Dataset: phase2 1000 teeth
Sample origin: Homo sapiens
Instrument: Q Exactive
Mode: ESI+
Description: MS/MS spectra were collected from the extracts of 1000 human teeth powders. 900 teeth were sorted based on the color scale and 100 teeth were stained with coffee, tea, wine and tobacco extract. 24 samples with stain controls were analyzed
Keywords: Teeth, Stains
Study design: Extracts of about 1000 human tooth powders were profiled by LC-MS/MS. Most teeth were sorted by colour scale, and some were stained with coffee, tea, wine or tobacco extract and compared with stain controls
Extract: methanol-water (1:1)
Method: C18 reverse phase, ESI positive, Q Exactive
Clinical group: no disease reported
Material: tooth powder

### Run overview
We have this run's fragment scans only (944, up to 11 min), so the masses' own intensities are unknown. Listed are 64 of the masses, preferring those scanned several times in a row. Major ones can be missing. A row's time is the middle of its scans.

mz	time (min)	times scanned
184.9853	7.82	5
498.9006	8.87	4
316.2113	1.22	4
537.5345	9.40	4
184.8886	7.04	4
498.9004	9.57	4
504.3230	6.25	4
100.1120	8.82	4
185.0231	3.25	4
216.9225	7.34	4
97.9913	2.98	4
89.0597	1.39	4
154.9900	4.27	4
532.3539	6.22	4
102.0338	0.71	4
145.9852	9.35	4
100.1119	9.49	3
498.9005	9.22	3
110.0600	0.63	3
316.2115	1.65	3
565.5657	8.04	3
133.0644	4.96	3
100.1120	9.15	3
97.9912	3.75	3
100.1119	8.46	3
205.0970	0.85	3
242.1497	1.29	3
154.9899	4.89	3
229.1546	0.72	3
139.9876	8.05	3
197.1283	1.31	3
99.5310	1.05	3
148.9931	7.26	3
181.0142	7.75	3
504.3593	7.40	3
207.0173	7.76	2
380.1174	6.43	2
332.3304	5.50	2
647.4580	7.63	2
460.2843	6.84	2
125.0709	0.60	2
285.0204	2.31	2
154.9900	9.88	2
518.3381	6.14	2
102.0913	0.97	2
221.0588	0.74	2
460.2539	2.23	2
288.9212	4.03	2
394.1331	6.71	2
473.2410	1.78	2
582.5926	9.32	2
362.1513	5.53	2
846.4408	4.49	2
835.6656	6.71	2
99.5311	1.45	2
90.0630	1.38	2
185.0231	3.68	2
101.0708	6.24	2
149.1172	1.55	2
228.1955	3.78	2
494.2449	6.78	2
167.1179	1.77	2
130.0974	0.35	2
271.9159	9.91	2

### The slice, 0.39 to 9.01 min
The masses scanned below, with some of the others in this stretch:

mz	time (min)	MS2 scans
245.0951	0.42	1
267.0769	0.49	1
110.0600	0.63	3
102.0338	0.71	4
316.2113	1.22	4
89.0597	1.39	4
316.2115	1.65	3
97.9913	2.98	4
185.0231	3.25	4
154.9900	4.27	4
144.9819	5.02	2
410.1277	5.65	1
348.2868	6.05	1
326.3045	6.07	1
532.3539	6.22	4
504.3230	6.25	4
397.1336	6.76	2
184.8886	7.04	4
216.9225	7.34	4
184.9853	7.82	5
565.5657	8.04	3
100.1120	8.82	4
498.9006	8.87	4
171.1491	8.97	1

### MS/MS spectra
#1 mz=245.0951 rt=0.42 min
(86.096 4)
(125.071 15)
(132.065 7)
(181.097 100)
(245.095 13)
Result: [M+H]+ of C10H16N2O3S; a weak lead is Cyclo(L-Pro-OMet), C[S+]([O-])CCC1NC(=O)C2CCCN2C1=O or something close to it. (p = 0.61). Likely class: Carboxylic acids and derivatives.
Fragment ions:
m/z 245.095 C10H17N2O3S+ precursor
m/z 181.097 C9H13N2O2+ loss of CH4OS
m/z 132.065 C5H10NO3+
m/z 125.071 C6H9N2O+
m/z 86.096 C5H12N+

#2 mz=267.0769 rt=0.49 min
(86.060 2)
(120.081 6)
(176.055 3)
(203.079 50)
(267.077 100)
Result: Appears at about the same time as scan 1, and together they fit one molecule, C10H16N2O3S, as [M+H]+ there and [M+Na]+ here. That would make the ion C10H16N2NaO3S+.
Ranked candidates for C10H16N2O3S [M+Na]+:
Cyclo(L-Pro-OMet), C[S+]([O-])CCC1NC(=O)C2CCCN2C1=O, p=0.45
none of these, p=0.55
Fragment ions:
m/z 267.077 C10H16N2NaO3S+ precursor
m/z 203.079 C9H12N2NaO2+ loss of CH4OS
m/z 120.081 C8H10N+
m/z 86.060 C4H8NO+

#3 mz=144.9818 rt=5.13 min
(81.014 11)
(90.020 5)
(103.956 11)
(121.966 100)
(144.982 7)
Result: Likely inorganic or metal-containing ion. (p = 0.80)

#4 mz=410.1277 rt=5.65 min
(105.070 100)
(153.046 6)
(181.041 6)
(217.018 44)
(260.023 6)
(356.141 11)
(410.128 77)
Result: C21H26Cl2NO3+; most likely C21H25Cl2NO3 as [M+H]+. No structure assigned. (p = 0.87).
Fragment ions:
m/z 410.128 C21H26Cl2NO3+ precursor
m/z 356.141 C21H23ClNO2+
m/z 260.023 C11H12Cl2NO2+
m/z 217.018 C10H11Cl2O+
m/z 181.041 C10H10ClO+
m/z 153.046 C9H10Cl+
m/z 105.070 C8H9+

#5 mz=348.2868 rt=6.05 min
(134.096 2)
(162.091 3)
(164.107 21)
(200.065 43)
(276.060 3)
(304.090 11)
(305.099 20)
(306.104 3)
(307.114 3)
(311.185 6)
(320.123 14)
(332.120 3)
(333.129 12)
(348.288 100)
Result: The ion is C20H39NNaO2+. Another ion of the same compound would help confirm this.

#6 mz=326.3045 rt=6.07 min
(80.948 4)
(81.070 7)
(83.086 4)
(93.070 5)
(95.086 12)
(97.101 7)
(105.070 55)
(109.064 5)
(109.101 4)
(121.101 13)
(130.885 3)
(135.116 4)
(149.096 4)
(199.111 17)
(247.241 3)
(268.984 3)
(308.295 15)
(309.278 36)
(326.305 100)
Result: [M+H]+ of NAE 18:1, C20H39NO2. (p = 0.94).
Fragment ions:
m/z 326.305 C20H40NO2+ precursor
m/z 309.278 C20H37O2+ loss of NH3
m/z 308.295 C20H38NO+ loss of H2O
m/z 247.241 C18H31+
m/z 149.096 C10H13O+
m/z 135.116 C10H15+
m/z 121.101 C9H13+
m/z 109.101 C8H13+
m/z 109.064 C7H9O+
m/z 105.070 C8H9+
m/z 97.101 C7H13+
m/z 95.086 C7H11+
m/z 93.070 C7H9+
m/z 83.086 C6H11+
m/z 81.070 C6H9+

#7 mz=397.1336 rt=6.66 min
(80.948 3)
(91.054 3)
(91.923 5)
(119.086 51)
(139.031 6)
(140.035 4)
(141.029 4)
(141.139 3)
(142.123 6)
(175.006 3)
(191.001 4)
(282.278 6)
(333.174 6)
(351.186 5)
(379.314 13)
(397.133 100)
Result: Low-mass fragments fit 142.123 C8H16NO+, 141.139 C8H17N2+, 140.035 C6H6NO3+, 119.086 C9H11+, 91.054 C7H7+. No confident formula. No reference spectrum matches.

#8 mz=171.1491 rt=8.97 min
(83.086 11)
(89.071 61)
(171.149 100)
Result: C9H19N2O+; most likely C9H18N2O as [M+H]+. No structure assigned. (p = 0.93).
Ranked candidates for C9H18N2O [M+H]+:
2-amino-N-cyclohexylpropanamide, CC(N)C(=O)NC1CCCCC1, p=0.08
2-(methylamino)-N-(1-methylcyclopentyl)acetamide, CNCC(=O)NC1(C)CCCC1, p=0.04
1-Cyclohexyl-3-ethylurea, CCNC(=O)NC1CCCCC1, p=0.04
none of these, p=0.84
Fragment ions:
m/z 171.149 C9H19N2O+ precursor
m/z 89.071 C3H9N2O+ loss of C6H10
m/z 83.086 C6H11+ loss of C3H8N2O

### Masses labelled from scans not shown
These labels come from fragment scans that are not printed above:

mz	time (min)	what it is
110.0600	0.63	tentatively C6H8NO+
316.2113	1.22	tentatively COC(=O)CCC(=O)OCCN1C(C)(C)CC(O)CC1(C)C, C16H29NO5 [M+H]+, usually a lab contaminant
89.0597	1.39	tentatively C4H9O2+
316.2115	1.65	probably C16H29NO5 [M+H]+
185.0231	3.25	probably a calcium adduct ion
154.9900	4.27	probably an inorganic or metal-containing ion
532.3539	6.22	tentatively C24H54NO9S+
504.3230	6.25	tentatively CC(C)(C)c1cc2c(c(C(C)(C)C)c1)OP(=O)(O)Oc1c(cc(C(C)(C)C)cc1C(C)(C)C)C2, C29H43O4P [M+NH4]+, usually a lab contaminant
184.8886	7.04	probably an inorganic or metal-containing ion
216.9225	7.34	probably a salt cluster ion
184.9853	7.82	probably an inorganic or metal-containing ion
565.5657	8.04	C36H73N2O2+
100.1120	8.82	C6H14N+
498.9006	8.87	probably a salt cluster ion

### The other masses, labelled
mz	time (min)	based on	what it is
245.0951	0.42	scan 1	tentatively Cyclo(L-Pro-OMet) or an isomer, C10H16N2O3S [M+H]+
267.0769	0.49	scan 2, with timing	probably [M+Na]+ of the molecule that gives 245.0951 (tentatively Cyclo(L-Pro-OMet) or an isomer)
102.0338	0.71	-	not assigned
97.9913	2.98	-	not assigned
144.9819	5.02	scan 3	probably an inorganic or metal-containing ion
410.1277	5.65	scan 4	probably C21H25Cl2NO3 [M+H]+
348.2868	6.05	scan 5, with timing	probably [M+Na]+ of the molecule that gives 326.3045 (NAE 18:1)
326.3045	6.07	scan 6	NAE 18:1, C20H39NO2 [M+H]+
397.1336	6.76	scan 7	not assigned
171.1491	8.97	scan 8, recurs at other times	probably C9H18N2O [M+H]+ (perhaps background, or a peak's tail)

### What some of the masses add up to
- At 0.42 min, 2 masses probably come from one molecule, tentatively Cyclo(L-Pro-OMet) or an isomer (C10H16N2O3S): 245.0951 [M+H]+ and 267.0769 [M+Na]+.
- At 6.07 min, 2 masses probably come from one molecule, NAE 18:1 (C20H39NO2): 326.3045 [M+H]+ and 348.2868 [M+Na]+.